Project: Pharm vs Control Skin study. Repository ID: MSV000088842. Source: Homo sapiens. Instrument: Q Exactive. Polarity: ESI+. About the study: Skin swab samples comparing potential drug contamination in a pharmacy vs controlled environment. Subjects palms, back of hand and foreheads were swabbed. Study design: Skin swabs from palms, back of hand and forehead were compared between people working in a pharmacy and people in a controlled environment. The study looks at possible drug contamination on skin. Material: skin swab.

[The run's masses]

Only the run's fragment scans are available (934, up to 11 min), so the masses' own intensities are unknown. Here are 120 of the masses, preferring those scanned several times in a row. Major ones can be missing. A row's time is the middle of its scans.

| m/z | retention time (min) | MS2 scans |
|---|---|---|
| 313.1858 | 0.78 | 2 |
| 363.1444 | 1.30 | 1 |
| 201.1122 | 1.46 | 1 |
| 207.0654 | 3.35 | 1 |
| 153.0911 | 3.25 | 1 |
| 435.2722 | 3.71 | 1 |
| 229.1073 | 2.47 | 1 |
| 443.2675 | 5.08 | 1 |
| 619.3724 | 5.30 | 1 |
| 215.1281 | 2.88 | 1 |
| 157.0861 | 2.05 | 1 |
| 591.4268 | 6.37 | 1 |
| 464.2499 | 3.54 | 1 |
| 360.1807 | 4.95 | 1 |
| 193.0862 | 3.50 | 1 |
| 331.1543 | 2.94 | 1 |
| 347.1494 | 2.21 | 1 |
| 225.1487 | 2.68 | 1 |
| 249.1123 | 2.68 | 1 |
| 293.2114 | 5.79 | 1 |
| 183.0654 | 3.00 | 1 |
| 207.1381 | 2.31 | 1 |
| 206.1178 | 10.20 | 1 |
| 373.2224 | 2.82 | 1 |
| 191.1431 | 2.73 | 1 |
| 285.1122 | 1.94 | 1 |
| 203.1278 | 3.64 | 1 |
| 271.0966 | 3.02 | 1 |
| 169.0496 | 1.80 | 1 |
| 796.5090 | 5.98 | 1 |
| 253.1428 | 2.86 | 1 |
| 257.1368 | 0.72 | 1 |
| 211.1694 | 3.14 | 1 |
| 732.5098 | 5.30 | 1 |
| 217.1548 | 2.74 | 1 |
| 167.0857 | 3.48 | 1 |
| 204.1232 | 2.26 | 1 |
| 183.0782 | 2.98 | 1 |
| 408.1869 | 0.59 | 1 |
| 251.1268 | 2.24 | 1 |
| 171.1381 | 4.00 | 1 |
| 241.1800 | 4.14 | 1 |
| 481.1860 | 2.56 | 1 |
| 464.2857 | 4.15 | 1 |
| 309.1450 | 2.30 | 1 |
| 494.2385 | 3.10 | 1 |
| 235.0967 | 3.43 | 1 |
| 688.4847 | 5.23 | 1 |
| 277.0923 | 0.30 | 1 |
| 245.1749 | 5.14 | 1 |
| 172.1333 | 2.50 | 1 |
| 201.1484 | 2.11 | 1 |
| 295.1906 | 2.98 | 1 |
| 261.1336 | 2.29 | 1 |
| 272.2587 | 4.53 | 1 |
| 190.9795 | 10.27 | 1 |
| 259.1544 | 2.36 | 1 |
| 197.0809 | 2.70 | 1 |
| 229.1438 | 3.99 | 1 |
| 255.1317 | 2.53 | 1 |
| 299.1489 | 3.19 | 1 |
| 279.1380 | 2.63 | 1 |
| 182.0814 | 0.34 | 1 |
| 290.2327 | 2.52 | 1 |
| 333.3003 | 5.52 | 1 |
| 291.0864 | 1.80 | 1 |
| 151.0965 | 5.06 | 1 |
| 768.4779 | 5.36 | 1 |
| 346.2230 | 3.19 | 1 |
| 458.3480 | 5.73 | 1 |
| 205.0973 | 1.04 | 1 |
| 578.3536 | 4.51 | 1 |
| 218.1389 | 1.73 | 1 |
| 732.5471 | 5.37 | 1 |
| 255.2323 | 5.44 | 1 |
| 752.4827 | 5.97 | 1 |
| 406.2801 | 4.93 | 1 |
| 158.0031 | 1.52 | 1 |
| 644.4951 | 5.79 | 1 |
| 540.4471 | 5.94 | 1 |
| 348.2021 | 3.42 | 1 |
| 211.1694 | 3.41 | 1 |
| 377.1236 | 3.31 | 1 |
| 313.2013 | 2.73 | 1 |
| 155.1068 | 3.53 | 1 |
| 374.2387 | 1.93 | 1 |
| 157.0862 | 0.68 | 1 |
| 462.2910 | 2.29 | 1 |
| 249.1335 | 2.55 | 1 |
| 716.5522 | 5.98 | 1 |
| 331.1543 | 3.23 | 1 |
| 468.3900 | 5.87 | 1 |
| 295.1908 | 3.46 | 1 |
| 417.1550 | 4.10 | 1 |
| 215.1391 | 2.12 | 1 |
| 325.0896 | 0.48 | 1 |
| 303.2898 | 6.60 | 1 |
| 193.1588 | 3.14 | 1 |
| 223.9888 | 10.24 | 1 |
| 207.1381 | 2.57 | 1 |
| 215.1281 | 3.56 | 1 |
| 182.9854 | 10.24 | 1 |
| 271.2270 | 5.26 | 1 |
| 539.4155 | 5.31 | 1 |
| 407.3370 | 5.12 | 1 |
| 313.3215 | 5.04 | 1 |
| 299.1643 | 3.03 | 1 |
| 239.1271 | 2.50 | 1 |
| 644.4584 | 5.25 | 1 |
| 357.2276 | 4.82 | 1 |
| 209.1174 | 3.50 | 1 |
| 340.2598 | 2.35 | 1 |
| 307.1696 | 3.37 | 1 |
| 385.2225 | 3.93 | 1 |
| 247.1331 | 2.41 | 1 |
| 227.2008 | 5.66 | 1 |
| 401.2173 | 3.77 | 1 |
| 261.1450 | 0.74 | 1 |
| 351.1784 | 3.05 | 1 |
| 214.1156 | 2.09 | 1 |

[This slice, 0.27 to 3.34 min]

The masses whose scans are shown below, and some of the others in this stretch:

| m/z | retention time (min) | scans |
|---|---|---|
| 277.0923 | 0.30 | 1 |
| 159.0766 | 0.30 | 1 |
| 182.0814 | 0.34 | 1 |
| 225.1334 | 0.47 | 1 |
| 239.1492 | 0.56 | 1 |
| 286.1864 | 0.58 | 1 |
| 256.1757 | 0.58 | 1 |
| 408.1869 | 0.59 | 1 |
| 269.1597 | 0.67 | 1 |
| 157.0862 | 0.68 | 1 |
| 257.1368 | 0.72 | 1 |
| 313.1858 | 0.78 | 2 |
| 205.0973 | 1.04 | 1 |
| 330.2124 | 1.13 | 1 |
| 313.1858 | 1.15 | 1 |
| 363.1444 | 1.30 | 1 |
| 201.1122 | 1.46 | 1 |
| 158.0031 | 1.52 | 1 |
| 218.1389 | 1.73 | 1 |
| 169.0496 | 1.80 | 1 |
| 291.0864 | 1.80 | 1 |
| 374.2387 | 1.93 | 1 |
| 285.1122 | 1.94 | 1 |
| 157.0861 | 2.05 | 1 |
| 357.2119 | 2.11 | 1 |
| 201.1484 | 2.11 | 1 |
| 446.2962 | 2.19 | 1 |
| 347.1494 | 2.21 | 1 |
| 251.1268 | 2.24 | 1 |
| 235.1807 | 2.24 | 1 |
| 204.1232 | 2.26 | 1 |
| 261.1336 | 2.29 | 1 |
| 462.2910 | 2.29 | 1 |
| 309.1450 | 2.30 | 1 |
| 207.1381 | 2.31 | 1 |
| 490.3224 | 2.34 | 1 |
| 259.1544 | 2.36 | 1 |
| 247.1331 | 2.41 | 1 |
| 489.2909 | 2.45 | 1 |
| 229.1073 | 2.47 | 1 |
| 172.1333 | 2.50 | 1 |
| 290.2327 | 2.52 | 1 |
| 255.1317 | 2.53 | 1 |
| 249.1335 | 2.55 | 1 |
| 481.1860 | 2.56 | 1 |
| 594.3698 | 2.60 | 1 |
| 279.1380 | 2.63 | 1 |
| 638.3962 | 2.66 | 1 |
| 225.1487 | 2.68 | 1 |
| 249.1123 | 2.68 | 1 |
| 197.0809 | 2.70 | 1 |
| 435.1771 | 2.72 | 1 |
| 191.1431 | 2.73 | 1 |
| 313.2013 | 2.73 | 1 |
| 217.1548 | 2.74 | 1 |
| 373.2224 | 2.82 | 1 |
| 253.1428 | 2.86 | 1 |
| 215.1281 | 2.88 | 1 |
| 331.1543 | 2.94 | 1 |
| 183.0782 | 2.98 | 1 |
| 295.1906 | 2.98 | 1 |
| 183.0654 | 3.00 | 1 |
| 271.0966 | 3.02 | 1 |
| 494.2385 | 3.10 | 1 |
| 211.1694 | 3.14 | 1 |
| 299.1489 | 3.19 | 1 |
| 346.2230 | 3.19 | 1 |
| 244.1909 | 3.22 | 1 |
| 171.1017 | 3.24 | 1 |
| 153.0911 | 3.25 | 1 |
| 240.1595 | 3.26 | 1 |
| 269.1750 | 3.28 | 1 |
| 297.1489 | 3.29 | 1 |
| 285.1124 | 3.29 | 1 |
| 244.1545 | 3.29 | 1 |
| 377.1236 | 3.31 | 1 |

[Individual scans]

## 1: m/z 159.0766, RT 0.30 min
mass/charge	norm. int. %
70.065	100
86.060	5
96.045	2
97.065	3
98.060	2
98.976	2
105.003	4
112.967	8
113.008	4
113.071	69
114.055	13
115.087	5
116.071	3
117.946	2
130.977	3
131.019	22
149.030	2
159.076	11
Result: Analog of 4-Homoectoine (CC1=NC(C(=O)O)CCCN1); mass difference +1.9793, +O -CH2. Likely C6H10N2O3, observed as [M+H]+. Treat the relationship as a lead only.
Annotated peaks:
  m/z 70.065 C4H8N+ (C2H3NO3 lost)
  m/z 98.060 C5H8NO+ (CH3NO2 lost)
  m/z 113.071 C5H9N2O+ (CH2O2 lost)
  m/z 115.087 C5H11N2O+ (CO2 lost)
  m/z 159.076 C6H11N2O3+ precursor

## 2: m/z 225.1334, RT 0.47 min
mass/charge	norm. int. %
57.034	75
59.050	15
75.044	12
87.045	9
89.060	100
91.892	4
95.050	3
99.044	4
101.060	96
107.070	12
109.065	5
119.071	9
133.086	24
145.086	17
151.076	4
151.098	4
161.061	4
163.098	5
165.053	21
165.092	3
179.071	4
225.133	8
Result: C9H21O6+; most likely C9H20O6 as [M+H]+. No structure assigned.
Candidates for C9H20O6 [M+H]+, with the chance of each:
  3-[2-[2-(2-hydroxyethoxy)ethoxy]ethoxy]propane-1,2-diol, OCCOCCOCCOCC(O)CO (0.22)
  OCCOCCOCC(O)COCCO (0.09)
  2-[2,3-bis(2-hydroxyethoxy)propoxy]ethanol, OCCOCC(COCCO)OCCO (0.04)
  other (0.65)
Annotated peaks:
  m/z 57.034 C3H5O+
  m/z 59.050 C3H7O+ (C6H14O5 lost)
  m/z 75.044 C3H7O2+ (C6H14O4 lost)
  m/z 87.045 C4H7O2+
  m/z 89.060 C4H9O2+ (C5H12O4 lost)
  m/z 99.044 C5H7O2+
  m/z 101.060 C5H9O2+
  m/z 107.070 C4H11O3+ (C5H10O3 lost)
  m/z 109.065 C7H9O+
  m/z 119.071 C5H11O3+ (C4H10O3 lost)
  m/z 133.086 C6H13O3+ (C3H8O3 lost)
  m/z 145.086 C7H13O3+
  m/z 163.098 C7H15O4+ (C2H6O2 lost)
  m/z 225.133 C9H21O6+ precursor

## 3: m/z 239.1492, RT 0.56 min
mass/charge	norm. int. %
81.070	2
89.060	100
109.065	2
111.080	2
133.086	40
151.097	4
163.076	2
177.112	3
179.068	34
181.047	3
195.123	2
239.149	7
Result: Ion formula C10H23O6+; adduct and structure open. May be an in-source fragment.
Annotated peaks:
  m/z 89.060 C4H9O2+ (C6H14O4 lost)
  m/z 133.086 C6H13O3+ (C4H10O3 lost)
  m/z 151.097 C6H15O4+ (C4H8O2 lost)
  m/z 239.149 C10H23O6+ precursor

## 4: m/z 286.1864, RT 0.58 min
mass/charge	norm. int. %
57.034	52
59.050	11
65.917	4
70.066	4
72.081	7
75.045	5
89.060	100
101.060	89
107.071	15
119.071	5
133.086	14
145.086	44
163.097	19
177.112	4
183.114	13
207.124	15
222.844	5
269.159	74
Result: C11H28NO7+; most likely C11H24O7 as [M+NH4]+. No structure assigned.
Annotated peaks:
  m/z 57.034 C3H5O+
  m/z 59.050 C3H7O+
  m/z 75.045 C3H7O2+
  m/z 89.060 C4H9O2+
  m/z 101.060 C5H9O2+
  m/z 107.071 C4H11O3+ (C7H17NO4 lost)
  m/z 119.071 C5H11O3+
  m/z 133.086 C6H13O3+
  m/z 145.086 C7H13O3+
  m/z 177.112 C8H17O4+
  m/z 269.159 C11H25O7+ (NH3 lost)

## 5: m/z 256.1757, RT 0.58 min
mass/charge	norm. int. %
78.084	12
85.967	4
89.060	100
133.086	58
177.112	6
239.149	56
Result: pentaethylene glycol, OCCOCCOCCOCCOCCO; C10H22O6, [M+NH4]+. No standard was run.
Candidates for C10H22O6 [M+NH4]+, with the chance of each:
  pentaethylene glycol, OCCOCCOCCOCCOCCO (0.91)
  other (0.09)
Annotated peaks:
  m/z 89.060 C4H9O2+ (*CCOCCO)
  m/z 133.086 C6H13O3+ (*CCOCCOCCO)
  m/z 177.112 C8H17O4+ (*CCOCCOCCOCCO)
  m/z 239.149 C10H23O6+ (NH3 lost)

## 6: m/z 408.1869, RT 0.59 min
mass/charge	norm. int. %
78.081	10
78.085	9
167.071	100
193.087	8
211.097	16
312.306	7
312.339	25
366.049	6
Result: C17H30NO10+; most likely C17H26O10 as [M+NH4]+. No structure assigned.
Candidates for C17H26O10 [M+NH4]+, with the chance of each:
  Todatriol glucoside, COc1cc(CC(O)COC2OC(CO)C(O)C(O)C2O)cc(O)c1OC (0.07)
  COc1cc(CC(O)CO)cc(OC)c1OC1OC(CO)C(O)C(O)C1O (0.05)
  other (0.88)
Annotated peaks:
  m/z 167.071 C9H11O3+
  m/z 193.087 C11H13O3+
  m/z 211.097 C11H15O4+ (C6H15NO6 lost)

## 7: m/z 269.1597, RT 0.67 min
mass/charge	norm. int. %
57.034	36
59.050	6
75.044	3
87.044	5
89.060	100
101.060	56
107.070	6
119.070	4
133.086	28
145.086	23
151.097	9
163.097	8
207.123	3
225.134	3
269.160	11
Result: C11H25O7+; most likely C11H24O7 as [M+H]+. No structure assigned.
Candidates for C11H24O7 [M+H]+, with the chance of each:
  1,3-bis[2-(2-hydroxyethoxy)ethoxy]propan-2-ol, OCCOCCOCC(O)COCCOCCO (0.15)
  OCCOCCOCCOCC(O)COCCO (in silico) (0.08)
  OCCOCCOCCOCCOCC(O)CO (0.08)
  2-[2-[1,3-bis(2-hydroxyethoxy)propan-2-yloxy]ethoxy]ethanol, OCCOCCOC(COCCO)COCCO (0.04)
  other (0.65)
Annotated peaks:
  m/z 57.034 C3H5O+
  m/z 59.050 C3H7O+
  m/z 87.044 C4H7O2+
  m/z 89.060 C4H9O2+ (C7H16O5 lost)
  m/z 101.060 C5H9O2+
  m/z 107.070 C4H11O3+ (C7H14O4 lost)
  m/z 119.070 C5H11O3+ (C6H14O4 lost)
  m/z 133.086 C6H13O3+ (C5H12O4 lost)
  m/z 145.086 C7H13O3+
  m/z 151.097 C6H15O4+ (C5H10O3 lost)
  m/z 163.097 C7H15O4+ (C4H10O3 lost)
  m/z 269.160 C11H25O7+ precursor

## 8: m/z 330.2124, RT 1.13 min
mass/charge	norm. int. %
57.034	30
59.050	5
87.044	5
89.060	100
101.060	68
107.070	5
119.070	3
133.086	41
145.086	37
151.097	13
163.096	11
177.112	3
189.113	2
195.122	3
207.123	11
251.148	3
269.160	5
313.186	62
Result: C13H32NO8+; most likely C13H28O8 as [M+NH4]+. No structure assigned.
Candidates for C13H28O8 [M+NH4]+, with the chance of each:
  OCCOCCOCCOCC(O)COCCOCCO (in silico) (0.16)
  OCCOCCOCCOCC(CO)OCCOCCO (0.04)
  pentaerythritol ethoxylate (3/4 EO/OH), OCCOCC(COCCO)(COCCO)COCCO (0.03)
  other (0.77)
Annotated peaks:
  m/z 57.034 C3H5O+
  m/z 59.050 C3H7O+
  m/z 87.044 C4H7O2+
  m/z 89.060 C4H9O2+
  m/z 101.060 C5H9O2+
  m/z 107.070 C4H11O3+
  m/z 133.086 C6H13O3+
  m/z 145.086 C7H13O3+
  m/z 151.097 C6H15O4+ (C7H17NO4 lost)
  m/z 163.096 C7H15O4+
  m/z 269.160 C11H25O7+ (C2H7NO lost)
  m/z 313.186 C13H29O8+ (NH3 lost)

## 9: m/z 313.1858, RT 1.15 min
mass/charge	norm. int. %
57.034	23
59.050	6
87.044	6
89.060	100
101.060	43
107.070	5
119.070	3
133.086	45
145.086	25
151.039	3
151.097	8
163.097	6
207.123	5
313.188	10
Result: Elutes with scan 8, and the two masses fit one molecule, C13H28O8, as [M+NH4]+ there and [M+H]+ here. That would make the ion C13H29O8+.
Candidates for C13H28O8 [M+H]+, with the chance of each:
  OCCOCCOCCOCC(O)COCCOCCO (in silico) (0.13)
  OCCOCCOCCOCC(CO)OCCOCCO (0.08)
  OCCOCCOCC(COCCO)OCCOCCO (0.04)
  pentaerythritol ethoxylate (3/4 EO/OH), OCCOCC(COCCO)(COCCO)COCCO (0.03)
  other (0.72)
Annotated peaks:
  m/z 57.034 C3H5O+
  m/z 59.050 C3H7O+
  m/z 87.044 C4H7O2+
  m/z 89.060 C4H9O2+
  m/z 101.060 C5H9O2+
  m/z 107.070 C4H11O3+
  m/z 133.086 C6H13O3+ (C7H16O5 lost)
  m/z 145.086 C7H13O3+
  m/z 151.097 C6H15O4+ (C7H14O4 lost)
  m/z 163.097 C7H15O4+ (C6H14O4 lost)
  m/z 207.123 C9H19O5+ (C4H10O3 lost)
  m/z 313.188 C13H29O8+ precursor

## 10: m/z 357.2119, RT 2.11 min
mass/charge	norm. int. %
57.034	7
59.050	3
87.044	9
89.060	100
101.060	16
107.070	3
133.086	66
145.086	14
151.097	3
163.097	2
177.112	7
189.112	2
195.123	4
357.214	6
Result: C15H33O9+; most likely C15H32O9 as [M+H]+. No structure assigned.
Candidates for C15H32O9 [M+H]+, with the chance of each:
  1,3-bis[2-[2-(2-hydroxyethoxy)ethoxy]ethoxy]propan-2-ol, OCCOCCOCCOCC(O)COCCOCCOCCO (0.10)
  OCCOCCOCCOCCOCC(O)COCCOCCO (in silico) (0.07)
  other (0.83)
Annotated peaks:
  m/z 57.034 C3H5O+
  m/z 87.044 C4H7O2+
  m/z 89.060 C4H9O2+
  m/z 101.060 C5H9O2+
  m/z 133.086 C6H13O3+
  m/z 145.086 C7H13O3+
  m/z 177.112 C8H17O4+ (C7H16O5 lost)
  m/z 195.123 C8H19O5+ (C7H14O4 lost)
  m/z 357.214 C15H33O9+ precursor

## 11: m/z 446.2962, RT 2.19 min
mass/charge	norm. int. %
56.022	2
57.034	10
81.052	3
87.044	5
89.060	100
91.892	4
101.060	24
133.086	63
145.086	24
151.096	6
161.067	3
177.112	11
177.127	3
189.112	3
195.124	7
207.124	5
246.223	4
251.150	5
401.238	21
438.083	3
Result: C19H44NO10+; most likely C19H40O10 as [M+NH4]+. No structure assigned.
Annotated peaks:
  m/z 57.034 C3H5O+
  m/z 87.044 C4H7O2+
  m/z 89.060 C4H9O2+
  m/z 101.060 C5H9O2+
  m/z 133.086 C6H13O3+
  m/z 145.086 C7H13O3+
  m/z 151.096 C6H15O4+
  m/z 177.112 C8H17O4+
  m/z 195.124 C8H19O5+
  m/z 401.238 C17H37O10+ (C2H7N lost)

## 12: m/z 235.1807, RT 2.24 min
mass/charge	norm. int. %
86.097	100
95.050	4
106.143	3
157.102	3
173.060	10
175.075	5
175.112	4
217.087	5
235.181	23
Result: C14H23N2O+; most likely C14H22N2O as [M+H]+. No structure assigned.
Annotated peaks:
  m/z 86.097 C5H12N+ (C9H11NO lost)
  m/z 175.112 C12H15O+ (C2H8N2 lost)
  m/z 235.181 C14H23N2O+ precursor

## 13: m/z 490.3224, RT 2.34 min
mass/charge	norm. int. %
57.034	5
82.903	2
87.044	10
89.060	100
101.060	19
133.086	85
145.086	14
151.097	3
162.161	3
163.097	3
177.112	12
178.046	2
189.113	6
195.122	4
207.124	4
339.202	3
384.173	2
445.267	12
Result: C21H48NO11+; most likely C21H44O11 as [M+NH4]+. No structure assigned.
Annotated peaks:
  m/z 57.034 C3H5O+
  m/z 87.044 C4H7O2+
  m/z 89.060 C4H9O2+
  m/z 101.060 C5H9O2+
  m/z 133.086 C6H13O3+
  m/z 145.086 C7H13O3+
  m/z 177.112 C8H17O4+
  m/z 189.113 C9H17O4+

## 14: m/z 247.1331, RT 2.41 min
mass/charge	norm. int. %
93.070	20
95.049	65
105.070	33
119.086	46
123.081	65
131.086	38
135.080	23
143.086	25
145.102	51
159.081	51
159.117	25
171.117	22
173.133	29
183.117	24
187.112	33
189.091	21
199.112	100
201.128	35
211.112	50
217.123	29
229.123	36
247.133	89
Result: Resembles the [M+H-2H2O]+ spectrum of Dihydroartemisinin (CC1CCC2C(C)C(O)OC3OC4(C)CCC1C32OO4, m/z 249.1485); the precursor differs by -H2. Ion formula C15H19O3+. The formula is firmer than the structure.
Annotated peaks:
  m/z 93.070 C7H9+ (C8H10O3 lost)
  m/z 95.049 C6H7O+ (C9H12O2 lost)
  m/z 105.070 C8H9+ (C7H10O3 lost)
  m/z 119.086 C9H11+ (C6H8O3 lost)
  m/z 123.081 C8H11O+ (C7H8O2 lost)
  m/z 131.086 C10H11+ (C5H8O3 lost)
  m/z 135.080 C9H11O+ (C6H8O2 lost)
  m/z 143.086 C11H11+ (C4H8O3 lost)
  m/z 145.102 C11H13+ (C4H6O3 lost)
  m/z 159.081 C11H11O+ (C4H8O2 lost)
  m/z 159.117 C12H15+ (C3H4O3 lost)
  m/z 171.117 C13H15+ (C2H4O3 lost)
  m/z 173.133 C13H17+ (C2H2O3 lost)
  m/z 183.117 C14H15+ (CH2O2 + H2O lost)
  m/z 187.112 C13H15O+ (C2H4O2 lost)
  m/z 189.091 C12H13O2+ (C3H6O lost)
  m/z 201.128 C14H17O+ (CH2O2 lost)
  m/z 211.112 C15H15O+ (2 H2O lost)
  m/z 229.123 C15H17O2+ (H2O lost)
  m/z 247.133 C15H19O3+ precursor

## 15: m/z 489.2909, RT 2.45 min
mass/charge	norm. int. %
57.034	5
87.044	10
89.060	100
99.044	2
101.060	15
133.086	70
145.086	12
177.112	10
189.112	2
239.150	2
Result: Ion formula C21H45O12+; adduct and structure open.
Annotated peaks:
  m/z 57.034 C3H5O+
  m/z 87.044 C4H7O2+
  m/z 89.060 C4H9O2+
  m/z 101.060 C5H9O2+
  m/z 133.086 C6H13O3+
  m/z 145.086 C7H13O3+
  m/z 177.112 C8H17O4+

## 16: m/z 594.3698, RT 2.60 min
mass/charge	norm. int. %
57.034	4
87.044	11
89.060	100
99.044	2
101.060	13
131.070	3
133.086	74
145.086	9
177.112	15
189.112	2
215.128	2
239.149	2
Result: C25H56NO14+; most likely C25H52O14 as [M+NH4]+. No structure assigned.
Candidates for C25H52O14 [M+NH4]+, with the chance of each:
  OCCOCCOCCOCCOCCOCCOCC(O)COCCOCCOCCOCCOCCO (in silico) (0.07)
  OCCOCCOCCOCCOCCOCCOCCOCCOCCOCCOCCOCC(O)CO (in silico) (0.05)
  COC(O)COCCOCCOCCOCCOCCOCCOCCOCCOCCOCCOCCO (0.04)
  OCCOCCOCCOCCOCCOCCOCCOCC(O)COCCOCCOCCOCCO (in silico) (0.03)
  other (0.81)
Annotated peaks:
  m/z 57.034 C3H5O+
  m/z 87.044 C4H7O2+
  m/z 89.060 C4H9O2+
  m/z 101.060 C5H9O2+
  m/z 133.086 C6H13O3+
  m/z 145.086 C7H13O3+
  m/z 177.112 C8H17O4+

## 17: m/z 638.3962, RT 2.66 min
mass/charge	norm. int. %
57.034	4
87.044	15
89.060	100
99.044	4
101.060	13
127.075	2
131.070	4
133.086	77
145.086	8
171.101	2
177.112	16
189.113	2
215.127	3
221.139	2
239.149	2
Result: C27H60NO15+; most likely C27H56O15 as [M+NH4]+. No structure assigned.
Candidates for C27H56O15 [M+NH4]+, with the chance of each:
  OCCOCCOCCOCCOCCOCCOCCOCCOCCOCCOCCOCOCCOCCO (0.11)
  OCCOCCOCCOCCOCCOCCOCC(O)COCCOCCOCCOCCOCCOCCO (in silico) (0.10)
  other (0.79)
Annotated peaks:
  m/z 57.034 C3H5O+
  m/z 87.044 C4H7O2+
  m/z 89.060 C4H9O2+
  m/z 101.060 C5H9O2+
  m/z 133.086 C6H13O3+
  m/z 145.086 C7H13O3+
  m/z 177.112 C8H17O4+

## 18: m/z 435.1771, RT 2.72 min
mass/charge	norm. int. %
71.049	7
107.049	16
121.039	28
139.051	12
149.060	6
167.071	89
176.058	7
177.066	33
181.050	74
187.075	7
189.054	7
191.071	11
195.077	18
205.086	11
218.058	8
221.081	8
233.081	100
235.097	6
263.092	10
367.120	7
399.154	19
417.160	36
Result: Candidate ion formulas, none certain: C21H27N2O8+ 0.24. By mass alone: 167.071 C9H11O3+, 139.051 C6H7N2O2+, 121.039 C6H5N2O+, 107.049 C7H7O+, 71.049 C4H7O+.

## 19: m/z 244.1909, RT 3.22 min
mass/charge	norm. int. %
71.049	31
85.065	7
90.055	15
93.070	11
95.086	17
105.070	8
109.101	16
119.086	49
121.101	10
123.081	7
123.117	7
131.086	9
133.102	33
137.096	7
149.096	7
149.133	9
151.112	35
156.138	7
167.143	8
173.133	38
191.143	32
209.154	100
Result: C13H26NO3+; most likely C13H22O3 as [M+NH4]+. No structure assigned.
Annotated peaks:
  m/z 71.049 C4H7O+ (C9H19NO2 lost)
  m/z 85.065 C5H9O+ (C8H17NO2 lost)
  m/z 93.070 C7H9+
  m/z 95.086 C7H11+ (C6H15NO3 lost)
  m/z 105.070 C8H9+
  m/z 109.101 C8H13+ (C5H13NO3 lost)
  m/z 119.086 C9H11+
  m/z 121.101 C9H13+
  m/z 123.081 C8H11O+
  m/z 123.117 C9H15+ (C4H11NO3 lost)
  m/z 131.086 C10H11+
  m/z 133.102 C10H13+
  m/z 149.096 C10H13O+
  m/z 149.133 C11H17+
  m/z 151.112 C10H15O+
  m/z 156.138 C9H18NO+ (C4H8O2 lost)
  m/z 167.143 C11H19O+ (C2H7NO2 lost)
  m/z 173.133 C13H17+
  m/z 191.143 C13H19O+ (2 H2O + NH3 lost)
  m/z 209.154 C13H21O2+ (H2O + NH3 lost)

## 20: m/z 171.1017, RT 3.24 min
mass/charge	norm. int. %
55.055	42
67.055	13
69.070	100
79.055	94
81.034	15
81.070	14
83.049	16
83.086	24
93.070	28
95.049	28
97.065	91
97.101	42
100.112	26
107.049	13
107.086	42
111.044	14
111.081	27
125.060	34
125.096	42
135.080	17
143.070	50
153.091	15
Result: Ion formula C9H15O3+; adduct and structure open.
Annotated peaks:
  m/z 55.055 C4H7+ (C5H8O3 lost)
  m/z 67.055 C5H7+ (C4H8O3 lost)
  m/z 69.070 C5H9+ (C4H6O3 lost)
  m/z 79.055 C6H7+ (C3H8O3 lost)
  m/z 81.034 C5H5O+ (C4H10O2 lost)
  m/z 81.070 C6H9+ (C3H6O3 lost)
  m/z 83.049 C5H7O+ (C4H8O2 lost)
  m/z 83.086 C6H11+ (C3H4O3 lost)
  m/z 93.070 C7H9+ (C2H6O3 lost)
  m/z 95.049 C6H7O+ (C3H8O2 lost)
  m/z 97.065 C6H9O+ (C3H6O2 lost)
  m/z 97.101 C7H13+ (C2H2O3 lost)
  m/z 107.049 C7H7O+
  m/z 107.086 C8H11+ (CH2O2 + H2O lost)
  m/z 111.044 C6H7O2+ (C3H8O lost)
  m/z 111.081 C7H11O+ (C2H4O2 lost)
  m/z 125.060 C7H9O2+ (C2H6O lost)
  m/z 125.096 C8H13O+ (CH2O2 lost)
  m/z 135.080 C9H11O+ (2 H2O lost)
  m/z 143.070 C7H11O3+ (C2H4 lost)
  m/z 153.091 C9H13O2+ (H2O lost)

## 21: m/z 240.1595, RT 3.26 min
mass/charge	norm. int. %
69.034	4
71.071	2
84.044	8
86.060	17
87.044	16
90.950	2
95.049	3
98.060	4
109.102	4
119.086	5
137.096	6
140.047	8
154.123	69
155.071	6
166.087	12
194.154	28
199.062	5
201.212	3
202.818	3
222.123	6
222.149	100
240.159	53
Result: Ion formula C13H22NO3+; adduct and structure open.
Annotated peaks:
  m/z 69.034 C4H5O+ (C9H17NO2 lost)
  m/z 84.044 C4H6NO+ (C9H16O2 lost)
  m/z 86.060 C4H8NO+ (C9H14O2 lost)
  m/z 87.044 C4H7O2+ (C9H15NO lost)
  m/z 98.060 C5H8NO+ (C8H14O2 lost)
  m/z 119.086 C9H11+ (C4H11NO3 lost)
  m/z 137.096 C9H13O+ (C4H9NO2 lost)
  m/z 154.123 C9H16NO+ (C4H6O2 lost)
  m/z 155.071 C8H11O3+ (C5H11N lost)
  m/z 166.087 C9H12NO2+ (C4H10O lost)
  m/z 194.154 C12H20NO+ (CH2O2 lost)
  m/z 222.149 C13H20NO2+ (H2O lost)
  m/z 240.159 C13H22NO3+ precursor

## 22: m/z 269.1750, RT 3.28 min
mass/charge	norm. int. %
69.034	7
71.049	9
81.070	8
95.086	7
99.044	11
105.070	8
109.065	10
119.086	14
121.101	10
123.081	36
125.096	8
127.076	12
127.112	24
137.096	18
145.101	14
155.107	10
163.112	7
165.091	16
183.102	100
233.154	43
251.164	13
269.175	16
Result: Ion formula C15H25O4+; adduct and structure open.
Annotated peaks:
  m/z 69.034 C4H5O+
  m/z 71.049 C4H7O+ (C11H18O3 lost)
  m/z 81.070 C6H9+ (C9H16O4 lost)
  m/z 95.086 C7H11+ (C8H14O4 lost)
  m/z 99.044 C5H7O2+ (C10H18O2 lost)
  m/z 105.070 C8H9+ (C7H16O4 lost)
  m/z 109.065 C7H9O+ (C8H16O3 lost)
  m/z 119.086 C9H11+ (C6H14O4 lost)
  m/z 121.101 C9H13+ (C6H12O4 lost)
  m/z 123.081 C8H11O+ (C7H14O3 lost)
  m/z 125.096 C8H13O+ (C7H12O3 lost)
  m/z 127.076 C7H11O2+ (C8H14O2 lost)
  m/z 127.112 C8H15O+ (C7H10O3 lost)
  m/z 137.096 C9H13O+ (C6H12O3 lost)
  m/z 145.101 C11H13+
  m/z 155.107 C9H15O2+ (C6H10O2 lost)
  m/z 163.112 C11H15O+ (C4H10O3 lost)
  m/z 165.091 C10H13O2+ (C5H12O2 lost)
  m/z 183.102 C10H15O3+ (C5H10O lost)
  m/z 233.154 C15H21O2+ (2 H2O lost)
  m/z 251.164 C15H23O3+ (H2O lost)
  m/z 269.175 C15H25O4+ precursor

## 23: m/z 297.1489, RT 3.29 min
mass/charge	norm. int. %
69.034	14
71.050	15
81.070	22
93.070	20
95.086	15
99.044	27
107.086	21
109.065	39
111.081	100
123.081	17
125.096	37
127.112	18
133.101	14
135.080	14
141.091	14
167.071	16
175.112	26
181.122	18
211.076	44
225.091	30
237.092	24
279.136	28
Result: Ion formula C19H21O3+; adduct and structure open. Another ion of the same compound would help confirm this.
Annotated peaks:
  m/z 69.034 C4H5O+
  m/z 71.050 C4H7O+
  m/z 81.070 C6H9+
  m/z 93.070 C7H9+
  m/z 95.086 C7H11+
  m/z 99.044 C5H7O2+ (C14H14O lost)
  m/z 107.086 C8H11+ (C11H10O3 lost)
  m/z 109.065 C7H9O+ (C12H12O2 lost)
  m/z 111.081 C7H11O+ (C12H10O2 lost)
  m/z 123.081 C8H11O+ (C11H10O2 lost)
  m/z 125.096 C8H13O+ (C11H8O2 lost)
  m/z 127.112 C8H15O+ (C11H6O2 lost)
  m/z 133.101 C10H13+ (C9H8O3 lost)
  m/z 135.080 C9H11O+ (C10H10O2 lost)
  m/z 141.091 C8H13O2+ (C11H8O lost)
  m/z 167.071 C9H11O3+ (C10H10 lost)
  m/z 175.112 C12H15O+ (C7H6O2 lost)
  m/z 181.122 C11H17O2+ (C8H4O lost)
  m/z 211.076 C14H11O2+ (C5H10O lost)
  m/z 225.091 C15H13O2+ (C4H8O lost)
  m/z 237.092 C16H13O2+ (C3H8O lost)

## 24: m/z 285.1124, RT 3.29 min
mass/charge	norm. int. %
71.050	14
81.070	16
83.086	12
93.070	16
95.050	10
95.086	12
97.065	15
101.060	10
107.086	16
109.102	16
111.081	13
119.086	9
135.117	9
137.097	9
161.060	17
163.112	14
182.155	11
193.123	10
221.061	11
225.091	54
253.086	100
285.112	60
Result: Ion formula C17H17O4+; adduct and structure open.
Candidates for C17H18O5 [M+H-H2O]+, with the chance of each:
  guaiacyl chalcone, COc1cc(C=CC(O)c2ccc(O)c(OC)c2)ccc1O (0.40)
  other (0.60)
Annotated peaks:
  m/z 71.050 C4H7O+
  m/z 81.070 C6H9+
  m/z 83.086 C6H11+
  m/z 93.070 C7H9+ (C10H8O4 lost)
  m/z 95.050 C6H7O+ (C11H10O3 lost)
  m/z 95.086 C7H11+ (C10H6O4 lost)
  m/z 97.065 C6H9O+ (C11H8O3 lost)
  m/z 101.060 C5H9O2+ (C12H8O2 lost)
  m/z 107.086 C8H11+ (C9H6O4 lost)
  m/z 111.081 C7H11O+ (C10H6O3 lost)
  m/z 119.086 C9H11+ (C8H6O4 lost)
  m/z 137.097 C9H13O+ (C8H4O3 lost)
  m/z 161.060 C10H9O2+ (C7H8O2 lost)
  m/z 225.091 C15H13O2+ (C2H4O2 lost)
  m/z 253.086 C16H13O3+ (CH4O lost)
  m/z 285.112 C17H17O4+ precursor

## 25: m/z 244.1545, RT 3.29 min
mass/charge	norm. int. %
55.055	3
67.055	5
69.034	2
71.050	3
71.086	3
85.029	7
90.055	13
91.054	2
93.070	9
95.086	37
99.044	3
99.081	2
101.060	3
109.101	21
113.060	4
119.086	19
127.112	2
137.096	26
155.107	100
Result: Ion formula C12H22NO4+; adduct and structure open.
Annotated peaks:
  m/z 67.055 C5H7+ (C7H15NO4 lost)
  m/z 85.029 C4H5O2+ (C8H17NO2 lost)
  m/z 90.055 C3H8NO2+ (C9H14O2 lost)
  m/z 93.070 C7H9+ (C5H13NO4 lost)
  m/z 95.086 C7H11+ (C5H11NO4 lost)
  m/z 109.101 C8H13+ (C4H9NO4 lost)
  m/z 113.060 C6H9O2+ (C6H13NO2 lost)
  m/z 119.086 C9H11+
  m/z 137.096 C9H13O+ (C3H9NO3 lost)
  m/z 155.107 C9H15O2+ (C3H7NO2 lost)

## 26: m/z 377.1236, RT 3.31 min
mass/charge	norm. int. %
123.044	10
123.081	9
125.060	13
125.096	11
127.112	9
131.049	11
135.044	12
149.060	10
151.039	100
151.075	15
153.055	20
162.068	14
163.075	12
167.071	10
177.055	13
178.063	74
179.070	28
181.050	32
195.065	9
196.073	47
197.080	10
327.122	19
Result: C19H21O8+; most likely C19H20O8 as [M+H]+. No structure assigned.
Annotated peaks:
  m/z 123.044 C7H7O2+
  m/z 123.081 C8H11O+
  m/z 125.060 C7H9O2+
  m/z 125.096 C8H13O+
  m/z 127.112 C8H15O+
  m/z 131.049 C9H7O+
  m/z 135.044 C8H7O2+
  m/z 149.060 C9H9O2+
  m/z 151.039 C8H7O3+
  m/z 151.075 C9H11O2+
  m/z 153.055 C8H9O3+
  m/z 162.068 C10H10O2+•
  m/z 163.075 C10H11O2+
  m/z 167.071 C9H11O3+
  m/z 177.055 C10H9O3+
  m/z 178.063 C10H10O3+•
  m/z 179.070 C10H11O3+ (C9H10O5 lost)
  m/z 181.050 C9H9O4+ (C10H12O4 lost)
  m/z 195.065 C10H11O4+ (C9H10O4 lost)
  m/z 196.073 C10H12O4+•
  m/z 197.080 C10H13O4+ (C9H8O4 lost)

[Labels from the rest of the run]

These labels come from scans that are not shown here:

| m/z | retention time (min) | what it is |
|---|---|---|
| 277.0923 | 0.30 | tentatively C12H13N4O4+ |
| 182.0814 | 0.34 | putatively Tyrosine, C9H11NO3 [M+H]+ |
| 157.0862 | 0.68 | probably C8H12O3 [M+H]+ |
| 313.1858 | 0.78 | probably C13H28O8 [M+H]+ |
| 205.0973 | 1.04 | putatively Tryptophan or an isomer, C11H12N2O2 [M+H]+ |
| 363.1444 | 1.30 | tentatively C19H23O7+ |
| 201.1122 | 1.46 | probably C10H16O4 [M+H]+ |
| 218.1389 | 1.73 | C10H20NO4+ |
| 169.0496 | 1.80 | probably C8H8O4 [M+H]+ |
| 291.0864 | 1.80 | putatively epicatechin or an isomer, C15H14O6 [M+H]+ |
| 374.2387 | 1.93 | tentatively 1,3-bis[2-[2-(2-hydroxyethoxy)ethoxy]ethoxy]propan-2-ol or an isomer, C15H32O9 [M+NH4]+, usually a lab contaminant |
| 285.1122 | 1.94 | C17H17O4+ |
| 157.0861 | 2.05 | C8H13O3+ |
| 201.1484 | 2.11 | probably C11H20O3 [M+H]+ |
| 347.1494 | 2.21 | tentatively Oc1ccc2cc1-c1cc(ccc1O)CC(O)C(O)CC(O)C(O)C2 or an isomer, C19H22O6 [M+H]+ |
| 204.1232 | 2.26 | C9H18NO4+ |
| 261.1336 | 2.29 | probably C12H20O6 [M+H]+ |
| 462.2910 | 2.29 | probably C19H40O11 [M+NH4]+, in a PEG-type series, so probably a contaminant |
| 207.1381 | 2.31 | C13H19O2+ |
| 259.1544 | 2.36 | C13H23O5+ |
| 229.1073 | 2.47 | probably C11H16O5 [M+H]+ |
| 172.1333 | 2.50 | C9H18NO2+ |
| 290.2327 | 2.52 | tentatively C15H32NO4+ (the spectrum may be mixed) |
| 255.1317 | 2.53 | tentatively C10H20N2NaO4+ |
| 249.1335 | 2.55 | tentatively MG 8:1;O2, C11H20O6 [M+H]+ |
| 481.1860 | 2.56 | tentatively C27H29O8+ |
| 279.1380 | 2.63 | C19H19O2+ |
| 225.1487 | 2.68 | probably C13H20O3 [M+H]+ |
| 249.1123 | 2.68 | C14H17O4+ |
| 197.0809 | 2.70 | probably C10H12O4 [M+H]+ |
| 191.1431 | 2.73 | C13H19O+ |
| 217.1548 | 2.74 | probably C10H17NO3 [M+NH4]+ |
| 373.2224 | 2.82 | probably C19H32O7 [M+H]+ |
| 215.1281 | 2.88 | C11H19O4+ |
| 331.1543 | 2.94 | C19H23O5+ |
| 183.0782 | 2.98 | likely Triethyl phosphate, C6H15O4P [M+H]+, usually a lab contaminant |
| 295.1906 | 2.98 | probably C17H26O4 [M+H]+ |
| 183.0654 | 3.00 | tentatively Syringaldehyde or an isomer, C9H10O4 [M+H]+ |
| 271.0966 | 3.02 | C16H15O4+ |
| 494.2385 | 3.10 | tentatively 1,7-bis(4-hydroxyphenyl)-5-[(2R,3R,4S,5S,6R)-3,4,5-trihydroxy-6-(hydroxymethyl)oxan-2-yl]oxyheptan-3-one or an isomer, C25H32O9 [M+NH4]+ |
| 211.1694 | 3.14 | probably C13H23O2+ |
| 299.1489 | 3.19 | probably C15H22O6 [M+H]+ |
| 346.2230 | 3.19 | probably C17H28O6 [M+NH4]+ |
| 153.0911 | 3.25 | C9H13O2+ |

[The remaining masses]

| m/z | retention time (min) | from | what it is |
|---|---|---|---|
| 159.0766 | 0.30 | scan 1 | probably C6H10N2O3 [M+H]+ |
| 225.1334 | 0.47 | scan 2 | probably C9H20O6 [M+H]+ |
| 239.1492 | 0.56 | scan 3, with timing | probably [M+H]+ of the molecule that gives 256.1757 (pentaethylene glycol), usually a lab contaminant |
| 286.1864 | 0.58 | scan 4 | probably C11H24O7 [M+NH4]+ |
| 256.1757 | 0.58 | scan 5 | pentaethylene glycol, C10H22O6 [M+NH4]+, usually a lab contaminant |
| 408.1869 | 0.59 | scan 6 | probably C17H26O10 [M+NH4]+ |
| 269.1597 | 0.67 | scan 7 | probably C11H24O7 [M+H]+ |
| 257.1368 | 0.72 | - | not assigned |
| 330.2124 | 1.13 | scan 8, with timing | probably [M+NH4]+ of the molecule that gives 313.1858 (C13H28O8) |
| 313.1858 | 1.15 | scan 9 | probably C13H28O8 [M+H]+ |
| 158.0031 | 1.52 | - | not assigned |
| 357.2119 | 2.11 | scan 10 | probably C15H32O9 [M+H]+, in a PEG-type series, so probably a contaminant |
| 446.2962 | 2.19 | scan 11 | probably C19H40O10 [M+NH4]+ |
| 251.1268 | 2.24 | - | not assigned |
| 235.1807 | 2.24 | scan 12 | probably C14H22N2O [M+H]+ |
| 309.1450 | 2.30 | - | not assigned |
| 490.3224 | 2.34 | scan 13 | probably C21H44O11 [M+NH4]+ |
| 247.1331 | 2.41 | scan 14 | C15H19O3+ |
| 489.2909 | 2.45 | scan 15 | C21H45O12+, in a PEG-type series, so probably a contaminant |
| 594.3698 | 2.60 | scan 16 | probably C25H52O14 [M+NH4]+, in a PEG-type series, so probably a contaminant |
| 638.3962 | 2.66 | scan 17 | probably C27H56O15 [M+NH4]+, in a PEG-type series, so probably a contaminant |
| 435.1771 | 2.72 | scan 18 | not assigned |
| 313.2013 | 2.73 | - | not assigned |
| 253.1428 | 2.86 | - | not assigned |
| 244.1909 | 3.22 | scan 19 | probably C13H22O3 [M+NH4]+ |
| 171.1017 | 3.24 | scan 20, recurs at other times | C9H15O3+ (perhaps background, or a peak's tail) |
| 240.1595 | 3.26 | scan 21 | C13H22NO3+ |
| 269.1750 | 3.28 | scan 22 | C15H25O4+ |
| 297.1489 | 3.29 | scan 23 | probably C19H21O3+ |
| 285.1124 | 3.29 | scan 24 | C17H17O4+ |
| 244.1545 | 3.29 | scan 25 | C12H22NO4+ |
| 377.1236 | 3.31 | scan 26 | probably C19H20O8 [M+H]+ |

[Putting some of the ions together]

- At 0.58 min, 2 masses probably come from one molecule, pentaethylene glycol (C10H22O6), usually a lab contaminant: 256.1757 [M+NH4]+ and 239.1492 [M+H]+.
- At 1.15 min, 2 masses probably come from one molecule, C13H28O8: 313.1858 [M+H]+ and 330.2124 [M+NH4]+.